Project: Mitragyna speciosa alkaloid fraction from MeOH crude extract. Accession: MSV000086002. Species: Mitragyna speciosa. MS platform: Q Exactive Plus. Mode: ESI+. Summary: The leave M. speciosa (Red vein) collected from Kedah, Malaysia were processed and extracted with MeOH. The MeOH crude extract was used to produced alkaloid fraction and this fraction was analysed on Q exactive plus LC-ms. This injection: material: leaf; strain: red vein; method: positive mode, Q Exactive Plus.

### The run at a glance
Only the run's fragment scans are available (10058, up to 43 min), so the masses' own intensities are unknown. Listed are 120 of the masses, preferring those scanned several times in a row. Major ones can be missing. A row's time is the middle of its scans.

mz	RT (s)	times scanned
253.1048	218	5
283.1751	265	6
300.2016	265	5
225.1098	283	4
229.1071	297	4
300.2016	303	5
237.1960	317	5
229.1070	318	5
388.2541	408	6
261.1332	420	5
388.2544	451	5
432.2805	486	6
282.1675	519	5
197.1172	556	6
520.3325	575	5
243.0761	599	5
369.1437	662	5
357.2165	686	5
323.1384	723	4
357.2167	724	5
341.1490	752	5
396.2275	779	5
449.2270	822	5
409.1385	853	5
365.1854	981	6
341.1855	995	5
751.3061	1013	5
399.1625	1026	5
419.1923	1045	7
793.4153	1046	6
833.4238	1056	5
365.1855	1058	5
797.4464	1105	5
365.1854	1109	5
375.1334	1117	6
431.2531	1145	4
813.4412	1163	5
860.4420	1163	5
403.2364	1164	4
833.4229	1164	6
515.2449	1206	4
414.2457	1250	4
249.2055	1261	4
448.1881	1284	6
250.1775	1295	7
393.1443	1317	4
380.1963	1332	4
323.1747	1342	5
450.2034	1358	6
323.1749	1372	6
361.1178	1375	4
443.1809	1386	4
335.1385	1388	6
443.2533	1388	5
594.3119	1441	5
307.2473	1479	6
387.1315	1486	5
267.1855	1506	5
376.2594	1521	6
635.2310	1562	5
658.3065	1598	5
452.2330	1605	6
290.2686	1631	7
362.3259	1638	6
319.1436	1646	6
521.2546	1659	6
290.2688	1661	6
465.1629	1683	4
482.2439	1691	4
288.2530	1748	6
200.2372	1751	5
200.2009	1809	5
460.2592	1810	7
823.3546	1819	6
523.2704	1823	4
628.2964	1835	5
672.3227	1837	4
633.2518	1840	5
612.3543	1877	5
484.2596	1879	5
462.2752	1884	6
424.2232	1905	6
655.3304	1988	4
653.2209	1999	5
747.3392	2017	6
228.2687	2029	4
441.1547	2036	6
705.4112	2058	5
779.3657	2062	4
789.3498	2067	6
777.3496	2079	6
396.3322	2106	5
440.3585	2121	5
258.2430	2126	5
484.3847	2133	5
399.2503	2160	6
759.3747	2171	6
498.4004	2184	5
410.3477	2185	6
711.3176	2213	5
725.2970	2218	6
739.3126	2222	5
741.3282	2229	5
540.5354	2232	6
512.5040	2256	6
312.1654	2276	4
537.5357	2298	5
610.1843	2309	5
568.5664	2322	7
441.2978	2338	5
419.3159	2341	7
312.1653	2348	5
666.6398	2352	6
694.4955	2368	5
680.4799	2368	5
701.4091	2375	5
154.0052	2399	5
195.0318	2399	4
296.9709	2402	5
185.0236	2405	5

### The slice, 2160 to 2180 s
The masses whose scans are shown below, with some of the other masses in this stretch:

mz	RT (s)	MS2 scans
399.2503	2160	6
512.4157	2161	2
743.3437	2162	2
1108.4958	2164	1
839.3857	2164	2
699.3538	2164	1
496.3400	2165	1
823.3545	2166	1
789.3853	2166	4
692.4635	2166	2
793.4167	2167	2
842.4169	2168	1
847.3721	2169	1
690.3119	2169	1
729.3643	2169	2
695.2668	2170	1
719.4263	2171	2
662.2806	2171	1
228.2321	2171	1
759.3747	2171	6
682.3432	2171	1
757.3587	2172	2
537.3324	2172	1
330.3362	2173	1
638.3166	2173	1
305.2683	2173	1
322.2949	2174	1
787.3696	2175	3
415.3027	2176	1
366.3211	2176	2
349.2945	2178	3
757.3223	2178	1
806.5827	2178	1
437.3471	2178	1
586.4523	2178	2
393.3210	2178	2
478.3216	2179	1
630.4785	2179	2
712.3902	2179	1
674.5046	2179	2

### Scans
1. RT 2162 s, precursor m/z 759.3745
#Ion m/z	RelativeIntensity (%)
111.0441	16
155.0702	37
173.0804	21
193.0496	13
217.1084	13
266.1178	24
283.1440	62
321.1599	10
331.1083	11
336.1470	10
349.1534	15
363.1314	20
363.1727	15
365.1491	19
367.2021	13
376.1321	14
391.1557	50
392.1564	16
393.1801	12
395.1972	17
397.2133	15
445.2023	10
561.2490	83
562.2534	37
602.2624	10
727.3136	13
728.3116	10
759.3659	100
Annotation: Formula: undetermined. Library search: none.

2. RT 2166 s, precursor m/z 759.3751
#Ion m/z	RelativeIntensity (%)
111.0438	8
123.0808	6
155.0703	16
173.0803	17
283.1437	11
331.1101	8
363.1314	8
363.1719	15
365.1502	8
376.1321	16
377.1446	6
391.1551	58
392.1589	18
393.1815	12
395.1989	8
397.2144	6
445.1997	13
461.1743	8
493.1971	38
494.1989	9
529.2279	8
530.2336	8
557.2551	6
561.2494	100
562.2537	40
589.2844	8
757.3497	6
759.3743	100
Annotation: By mass alone: 123.0808 C8H11O+. Formula: undetermined. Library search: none.

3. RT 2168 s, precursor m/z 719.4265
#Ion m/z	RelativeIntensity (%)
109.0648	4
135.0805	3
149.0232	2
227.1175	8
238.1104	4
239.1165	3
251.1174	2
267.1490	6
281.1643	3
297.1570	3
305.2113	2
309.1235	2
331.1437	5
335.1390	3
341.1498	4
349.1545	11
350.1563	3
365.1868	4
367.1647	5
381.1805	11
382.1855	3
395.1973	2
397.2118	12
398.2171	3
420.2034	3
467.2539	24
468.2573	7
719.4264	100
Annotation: Formula: undetermined. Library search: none.

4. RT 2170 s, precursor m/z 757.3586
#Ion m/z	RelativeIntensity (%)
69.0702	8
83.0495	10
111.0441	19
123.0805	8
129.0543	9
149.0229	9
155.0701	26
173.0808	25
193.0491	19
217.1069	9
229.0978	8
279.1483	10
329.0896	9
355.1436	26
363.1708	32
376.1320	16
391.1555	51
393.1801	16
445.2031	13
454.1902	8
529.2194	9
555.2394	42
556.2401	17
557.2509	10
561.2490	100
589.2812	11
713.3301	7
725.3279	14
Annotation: By mass alone: 83.0495 C5H7O+, 69.0702 C5H9+. Formula: undetermined. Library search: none.

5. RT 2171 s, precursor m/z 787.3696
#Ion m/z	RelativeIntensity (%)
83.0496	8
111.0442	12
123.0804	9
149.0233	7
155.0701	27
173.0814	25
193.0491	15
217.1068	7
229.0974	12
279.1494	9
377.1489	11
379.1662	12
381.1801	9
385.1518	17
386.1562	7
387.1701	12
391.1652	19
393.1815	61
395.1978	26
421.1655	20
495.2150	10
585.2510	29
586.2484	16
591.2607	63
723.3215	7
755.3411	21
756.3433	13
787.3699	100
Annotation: Mass differences fit CH4O to 755.3411. By mass alone: 83.0496 C5H7O+. Formula: undetermined. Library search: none.

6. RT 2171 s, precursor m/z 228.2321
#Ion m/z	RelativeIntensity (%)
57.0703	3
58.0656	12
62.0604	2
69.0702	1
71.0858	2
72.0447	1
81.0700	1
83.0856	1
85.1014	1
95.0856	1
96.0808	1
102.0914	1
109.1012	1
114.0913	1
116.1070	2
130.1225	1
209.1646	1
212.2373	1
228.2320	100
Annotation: Likely formula C14H29NO ([M+H]+, ion C14H30NO+).
Peak assignments: 228.2320: C14H30NO+ precursor | 130.1225: C7H16NO+ (C7H14 lost) | 116.1070: C6H14NO+ (C8H16 lost) | 114.0913: C6H12NO+ (C8H18 lost) | 109.1012: C8H13+ | 102.0914: C5H12NO+ (C9H18 lost) | 96.0808: C6H10N+ | 95.0856: C7H11+ | 85.1014: C6H13+ (C8H17NO lost) | 83.0856: C6H11+ (C8H19NO lost) | 81.0700: C6H9+ | 72.0447: C3H6NO+ (C11H24 lost) | 71.0858: C5H11+ (C9H19NO lost) | 69.0702: C5H9+ (C9H21NO lost) | 62.0604: C2H8NO+ (C12H22 lost) | 58.0656: C3H8N+ (C11H22O lost) | 57.0703: C4H9+ (C10H21NO lost)

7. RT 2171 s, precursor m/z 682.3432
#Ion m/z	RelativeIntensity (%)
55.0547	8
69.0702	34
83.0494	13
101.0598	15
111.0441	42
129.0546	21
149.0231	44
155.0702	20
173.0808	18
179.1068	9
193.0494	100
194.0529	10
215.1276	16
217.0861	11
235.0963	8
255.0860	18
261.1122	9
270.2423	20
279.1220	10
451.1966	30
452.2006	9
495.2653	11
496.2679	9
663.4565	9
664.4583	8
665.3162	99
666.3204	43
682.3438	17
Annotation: Mass differences fit NH3 to 665.3162. By mass alone: 83.0494 C5H7O+, 69.0702 C5H9+, 55.0547 C4H7+. Formula: undetermined. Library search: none.

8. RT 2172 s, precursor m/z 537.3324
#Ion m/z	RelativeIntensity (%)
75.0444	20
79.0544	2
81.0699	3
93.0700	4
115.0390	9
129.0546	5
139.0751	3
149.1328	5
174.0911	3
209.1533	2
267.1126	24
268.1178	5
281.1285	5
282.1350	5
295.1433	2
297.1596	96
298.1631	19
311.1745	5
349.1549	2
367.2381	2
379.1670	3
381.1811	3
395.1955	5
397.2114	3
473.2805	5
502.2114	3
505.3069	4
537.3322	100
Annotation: By mass alone: 115.0390 C5H7O3+, 75.0444 C3H7O2+. Candidate ion formulas, none certain: C32H45N2O5+, score 0.24. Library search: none.

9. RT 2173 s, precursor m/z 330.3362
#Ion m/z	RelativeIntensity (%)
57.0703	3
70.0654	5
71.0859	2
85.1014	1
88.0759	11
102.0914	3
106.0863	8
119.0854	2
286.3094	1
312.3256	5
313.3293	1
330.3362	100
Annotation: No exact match. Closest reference: Lauryldiethanolamine, CCCCCCCCCCCCN(CCO)CCO ([M+H]+ 274.2741), shifted by +56.0626 (+C4H8). So [M+H]+ of C20H43NO2. Suggests C4H8 more (longer chain). The formula is firmer than the structure.
Peak assignments: 330.3362: C20H44NO2+ precursor | 312.3256: C20H42NO+ (H2O lost) | 286.3094: C18H40NO+ (C2H4O lost) | 106.0863: C4H12NO2+ | 102.0914: C5H12NO+ | 88.0759: C4H10NO+ | 85.1014: C6H13+ | 71.0859: C5H11+ | 70.0654: C4H8N+ | 57.0703: C4H9+

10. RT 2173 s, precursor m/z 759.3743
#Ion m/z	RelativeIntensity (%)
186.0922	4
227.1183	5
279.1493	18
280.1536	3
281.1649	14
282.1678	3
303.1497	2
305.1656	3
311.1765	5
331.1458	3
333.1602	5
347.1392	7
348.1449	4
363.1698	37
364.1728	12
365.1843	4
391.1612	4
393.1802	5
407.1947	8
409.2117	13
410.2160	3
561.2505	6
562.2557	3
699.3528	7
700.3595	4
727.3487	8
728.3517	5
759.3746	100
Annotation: Tentative composition C45H51N4O7+.
Peak assignments: 759.3746: C45H51N4O7+ precursor | 727.3487: C44H47N4O6+ (CH4O lost) | 699.3528: C43H47N4O5+ (C2H4O2 lost) | 561.2505: C34H33N4O4+ (C11H18O3 lost) | 409.2117: C24H29N2O4+ | 393.1802: C23H25N2O4+ | 391.1612: C18H23N4O6+ | 363.1698: C22H23N2O3+ | 348.1449: C18H22NO6+ | 347.1392: C21H19N2O3+ | 333.1602: C21H21N2O2+ | 331.1458: C21H19N2O2+ | 311.1765: C19H23N2O2+ | 305.1656: C20H21N2O+ | 303.1497: C20H19N2O+ | 281.1649: C18H21N2O+ | 279.1493: C18H19N2O+ | 227.1183: C14H15N2O+ | 186.0922: C12H12NO+

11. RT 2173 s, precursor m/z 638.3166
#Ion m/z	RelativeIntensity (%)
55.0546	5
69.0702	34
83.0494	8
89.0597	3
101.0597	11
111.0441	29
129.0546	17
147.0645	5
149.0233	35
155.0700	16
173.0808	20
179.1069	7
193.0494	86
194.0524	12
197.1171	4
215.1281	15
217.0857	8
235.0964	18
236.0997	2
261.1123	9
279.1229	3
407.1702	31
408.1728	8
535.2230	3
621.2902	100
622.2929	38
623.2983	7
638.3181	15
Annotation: Mass differences fit NH3 to 621.2902. By mass alone: 83.0494 C5H7O+, 69.0702 C5H9+. Formula: undetermined. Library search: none.

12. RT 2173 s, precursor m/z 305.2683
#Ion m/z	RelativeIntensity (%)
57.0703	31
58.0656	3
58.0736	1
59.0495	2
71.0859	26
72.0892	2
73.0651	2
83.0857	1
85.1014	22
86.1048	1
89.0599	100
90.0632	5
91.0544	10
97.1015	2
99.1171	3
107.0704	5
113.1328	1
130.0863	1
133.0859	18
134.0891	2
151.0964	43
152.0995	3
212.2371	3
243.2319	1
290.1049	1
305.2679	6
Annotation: [M+H]+ of C17H36O4; probably 2-[2-(2-undecoxyethoxy)ethoxy]ethanol, CCCCCCCCCCCOCCOCCOCCO or a near isomer.
Peak assignments: 305.2679: C17H37O4+ precursor | 151.0964: C6H15O4+ (C11H22 lost) | 107.0704: C4H11O3+ (C13H26O lost) | 91.0544: C7H7+ | 85.1014: C6H13+ | 71.0859: C5H11+ | 57.0703: C4H9+

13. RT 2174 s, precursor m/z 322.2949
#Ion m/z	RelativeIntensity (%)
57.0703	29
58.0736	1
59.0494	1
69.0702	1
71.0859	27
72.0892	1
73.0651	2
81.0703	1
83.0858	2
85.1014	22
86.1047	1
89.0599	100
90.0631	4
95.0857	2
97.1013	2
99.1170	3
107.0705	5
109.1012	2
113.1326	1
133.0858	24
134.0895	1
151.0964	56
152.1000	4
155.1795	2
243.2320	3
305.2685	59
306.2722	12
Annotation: Comes out with scan 12, and the two masses fit one molecule, C17H36O4, as [M+H]+ there and [M+NH4]+ here. [M+NH4]+ of C17H36O4; probably 2-[2-(2-undecoxyethoxy)ethoxy]ethanol, CCCCCCCCCCCOCCOCCOCCO or a near isomer.
Peak assignments: 305.2685: C17H37O4+ (NH3 lost) | 151.0964: C6H15O4+ (C11H25N lost) | 107.0705: C4H11O3+ | 85.1014: C6H13+ | 71.0859: C5H11+ | 57.0703: C4H9+

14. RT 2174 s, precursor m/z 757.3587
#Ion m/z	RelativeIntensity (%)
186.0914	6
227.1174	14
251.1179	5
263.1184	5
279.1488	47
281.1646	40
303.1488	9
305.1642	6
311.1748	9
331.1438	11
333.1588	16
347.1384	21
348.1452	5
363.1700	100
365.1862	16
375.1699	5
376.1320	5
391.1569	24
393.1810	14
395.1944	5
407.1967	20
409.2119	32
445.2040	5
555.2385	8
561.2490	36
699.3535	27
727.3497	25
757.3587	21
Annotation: The ion is best explained as C32H57N2O18+.
Peak assignments: 757.3587: C32H57N2O18+ precursor | 727.3497: C31H55N2O17+ (CH2O lost) | 699.3535: C30H55N2O16+ (C2H2O2 lost) | 561.2490: C21H41N2O15+ (C11H16O3 lost) | 555.2385: C22H39N2O14+ | 445.2040: C16H33N2O12+ | 409.2119: C24H29N2O4+ | 407.1967: C24H27N2O4+ | 393.1810: C23H25N2O4+ | 391.1569: C12H27N2O12+ | 376.1320: C26H18NO2+ | 375.1699: C23H23N2O3+ | 365.1862: C22H25N2O3+ | 363.1700: C22H23N2O3+ | 348.1452: C18H22NO6+ | 347.1384: C21H19N2O3+ | 333.1588: C21H21N2O2+ | 331.1438: C21H19N2O2+ | 311.1748: C19H23N2O2+ | 305.1642: C20H21N2O+ | 303.1488: C20H19N2O+ | 281.1646: C18H21N2O+ | 279.1488: C18H19N2O+ | 263.1184: C17H15N2O+ | 251.1179: C16H15N2O+ | 227.1174: C14H15N2O+ | 186.0914: C12H12NO+

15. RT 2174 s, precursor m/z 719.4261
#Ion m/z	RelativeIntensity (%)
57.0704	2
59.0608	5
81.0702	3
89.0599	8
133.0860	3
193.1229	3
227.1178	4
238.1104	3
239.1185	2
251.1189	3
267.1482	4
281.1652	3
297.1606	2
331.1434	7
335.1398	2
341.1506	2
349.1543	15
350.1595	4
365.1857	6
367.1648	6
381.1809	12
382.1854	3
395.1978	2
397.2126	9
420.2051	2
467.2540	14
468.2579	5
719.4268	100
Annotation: By mass alone: 89.0599 C4H9O2+, 81.0702 C6H9+, 59.0608 C2H7N2+, 57.0704 C4H9+. Formula: undetermined. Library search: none.

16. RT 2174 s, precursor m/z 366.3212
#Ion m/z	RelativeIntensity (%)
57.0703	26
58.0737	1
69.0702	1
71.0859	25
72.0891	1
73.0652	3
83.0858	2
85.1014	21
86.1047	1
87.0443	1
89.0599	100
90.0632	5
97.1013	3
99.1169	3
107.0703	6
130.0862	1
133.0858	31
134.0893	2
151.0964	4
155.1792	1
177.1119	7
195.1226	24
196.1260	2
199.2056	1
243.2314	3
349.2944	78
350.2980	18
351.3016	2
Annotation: Likely formula C19H40O5 ([M+NH4]+, ion C19H44NO5+).
Candidates for C19H40O5 [M+NH4]+, with the chance of each: 2-[2-[2-(2-undecoxyethoxy)ethoxy]ethoxy]ethanol, CCCCCCCCCCCOCCOCCOCCOCCO, p=0.50 | 2-[2-[2-[2-(9-methyldecoxy)ethoxy]ethoxy]ethoxy]ethanol, CC(C)CCCCCCCCOCCOCCOCCOCCO, p=0.04 | none of these, p=0.46
Peak assignments: 349.2944: C19H41O5+ (NH3 lost) | 195.1226: C8H19O5+ (C11H25N lost) | 151.0964: C6H15O4+ | 107.0703: C4H11O3+ | 85.1014: C6H13+ | 71.0859: C5H11+ | 57.0703: C4H9+

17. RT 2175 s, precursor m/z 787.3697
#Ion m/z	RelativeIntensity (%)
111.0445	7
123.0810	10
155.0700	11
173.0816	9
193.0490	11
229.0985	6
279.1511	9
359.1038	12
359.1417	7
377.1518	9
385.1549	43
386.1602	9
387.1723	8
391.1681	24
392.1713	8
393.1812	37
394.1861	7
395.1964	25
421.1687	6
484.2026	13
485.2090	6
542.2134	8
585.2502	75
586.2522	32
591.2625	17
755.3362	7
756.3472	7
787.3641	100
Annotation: By mass alone: 123.0810 C8H11O+, 111.0445 C6H7O2+. Formula: undetermined. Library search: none.

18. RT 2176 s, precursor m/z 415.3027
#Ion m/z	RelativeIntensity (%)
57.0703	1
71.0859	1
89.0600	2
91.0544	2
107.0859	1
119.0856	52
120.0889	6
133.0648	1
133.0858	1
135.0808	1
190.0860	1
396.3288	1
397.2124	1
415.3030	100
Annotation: Tentatively 2-[2-[2-[2-(2-undecoxyethoxy)ethoxy]ethoxy]ethoxy]ethanol, CCCCCCCCCCCOCCOCCOCCOCCOCCO or a related isomer (C21H44O6, [M+Na]+). Likely class: Organooxygen compounds. Another ion of the same compound would help confirm this.
Peak assignments: 415.3030: C21H44NaO6+ precursor | 119.0856: C9H11+

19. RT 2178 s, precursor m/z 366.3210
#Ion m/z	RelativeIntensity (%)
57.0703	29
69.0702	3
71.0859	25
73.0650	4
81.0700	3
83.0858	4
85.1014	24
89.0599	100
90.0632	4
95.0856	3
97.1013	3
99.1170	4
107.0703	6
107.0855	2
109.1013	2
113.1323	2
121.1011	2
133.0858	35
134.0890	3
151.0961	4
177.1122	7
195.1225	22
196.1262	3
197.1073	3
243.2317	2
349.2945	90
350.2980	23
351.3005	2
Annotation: Likely formula C19H40O5 ([M+NH4]+, ion C19H44NO5+). Likely class: Organooxygen compounds.
Candidates for C19H40O5 [M+NH4]+, with the chance of each: 2-[2-[2-(2-undecoxyethoxy)ethoxy]ethoxy]ethanol, CCCCCCCCCCCOCCOCCOCCOCCO, p=0.50 | 2-[2-[2-[2-(9-methyldecoxy)ethoxy]ethoxy]ethoxy]ethanol, CC(C)CCCCCCCCOCCOCCOCCOCCO, p=0.04 | none of these, p=0.46
Peak assignments: 349.2945: C19H41O5+ (NH3 lost) | 195.1225: C8H19O5+ (C11H25N lost) | 151.0961: C6H15O4+ | 107.0703: C4H11O3+ | 85.1014: C6H13+ | 71.0859: C5H11+ | 57.0703: C4H9+

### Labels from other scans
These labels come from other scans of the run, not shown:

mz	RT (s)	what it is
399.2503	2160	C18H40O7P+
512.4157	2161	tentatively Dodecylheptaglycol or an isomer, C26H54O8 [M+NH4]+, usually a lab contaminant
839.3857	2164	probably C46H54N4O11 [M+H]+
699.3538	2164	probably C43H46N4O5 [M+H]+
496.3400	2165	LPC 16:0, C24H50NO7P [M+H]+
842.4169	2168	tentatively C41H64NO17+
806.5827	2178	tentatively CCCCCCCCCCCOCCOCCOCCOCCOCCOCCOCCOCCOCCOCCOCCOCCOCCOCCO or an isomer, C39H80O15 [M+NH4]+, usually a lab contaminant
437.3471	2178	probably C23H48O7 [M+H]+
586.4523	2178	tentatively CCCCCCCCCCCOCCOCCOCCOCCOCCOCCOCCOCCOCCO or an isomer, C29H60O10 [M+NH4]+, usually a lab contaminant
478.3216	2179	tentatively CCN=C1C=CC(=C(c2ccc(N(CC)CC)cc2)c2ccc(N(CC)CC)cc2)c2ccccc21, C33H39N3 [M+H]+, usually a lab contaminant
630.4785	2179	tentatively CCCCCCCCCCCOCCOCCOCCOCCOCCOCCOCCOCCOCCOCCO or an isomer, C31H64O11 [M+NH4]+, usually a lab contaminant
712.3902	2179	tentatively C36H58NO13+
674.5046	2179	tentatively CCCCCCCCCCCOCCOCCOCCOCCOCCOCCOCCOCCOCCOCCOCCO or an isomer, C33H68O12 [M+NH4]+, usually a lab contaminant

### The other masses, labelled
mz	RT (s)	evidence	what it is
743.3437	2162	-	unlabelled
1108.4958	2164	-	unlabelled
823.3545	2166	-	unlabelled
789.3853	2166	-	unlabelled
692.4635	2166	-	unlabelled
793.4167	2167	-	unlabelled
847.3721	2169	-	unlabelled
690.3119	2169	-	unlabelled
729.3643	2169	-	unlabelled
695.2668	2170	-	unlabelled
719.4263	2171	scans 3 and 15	unlabelled
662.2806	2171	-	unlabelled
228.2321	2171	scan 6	probably C14H29NO [M+H]+
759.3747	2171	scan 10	tentatively C45H51N4O7+
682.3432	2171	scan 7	unlabelled
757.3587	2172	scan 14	C32H57N2O18+
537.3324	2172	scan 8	unlabelled
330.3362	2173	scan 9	probably C20H43NO2 [M+H]+
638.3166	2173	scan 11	unlabelled
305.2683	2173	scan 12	likely 2-[2-(2-undecoxyethoxy)ethoxy]ethanol or an isomer, C17H36O4 [M+H]+, usually a lab contaminant
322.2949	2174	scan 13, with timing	probably [M+NH4]+ of the molecule that gives 305.2683 (likely 2-[2-(2-undecoxyethoxy)ethoxy]ethanol or an isomer), usually a lab contaminant
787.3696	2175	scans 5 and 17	unlabelled
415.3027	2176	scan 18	tentatively 2-[2-[2-[2-(2-undecoxyethoxy)ethoxy]ethoxy]ethoxy]ethanol or an isomer, C21H44O6 [M+Na]+, usually a lab contaminant
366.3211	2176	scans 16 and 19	probably C19H40O5 [M+NH4]+, in a PEG-type series, so probably a contaminant
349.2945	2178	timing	probably [M+H]+ of the molecule that gives 366.3211 (C19H40O5), in a PEG-type series, so probably a contaminant
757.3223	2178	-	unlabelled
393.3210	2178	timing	probably [M+H]+ of the molecule that gives 415.3027 (C21H44O6), usually a lab contaminant

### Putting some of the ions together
- At 2173 s, 2 masses probably come from one molecule, likely 2-[2-(2-undecoxyethoxy)ethoxy]ethanol or an isomer (C17H36O4), usually a lab contaminant: 305.2683 [M+H]+ and 322.2949 [M+NH4]+.
- At 2176 s, 2 masses probably come from one molecule, tentatively 2-[2-[2-[2-(2-undecoxyethoxy)ethoxy]ethoxy]ethoxy]ethanol or an isomer (C21H44O6), usually a lab contaminant: 415.3027 [M+Na]+ and 393.3210 [M+H]+.
- At 2176 s, 2 masses probably come from one molecule, C19H40O5, in a PEG-type series, so probably a contaminant: 366.3211 [M+NH4]+ and 349.2945 [M+H]+.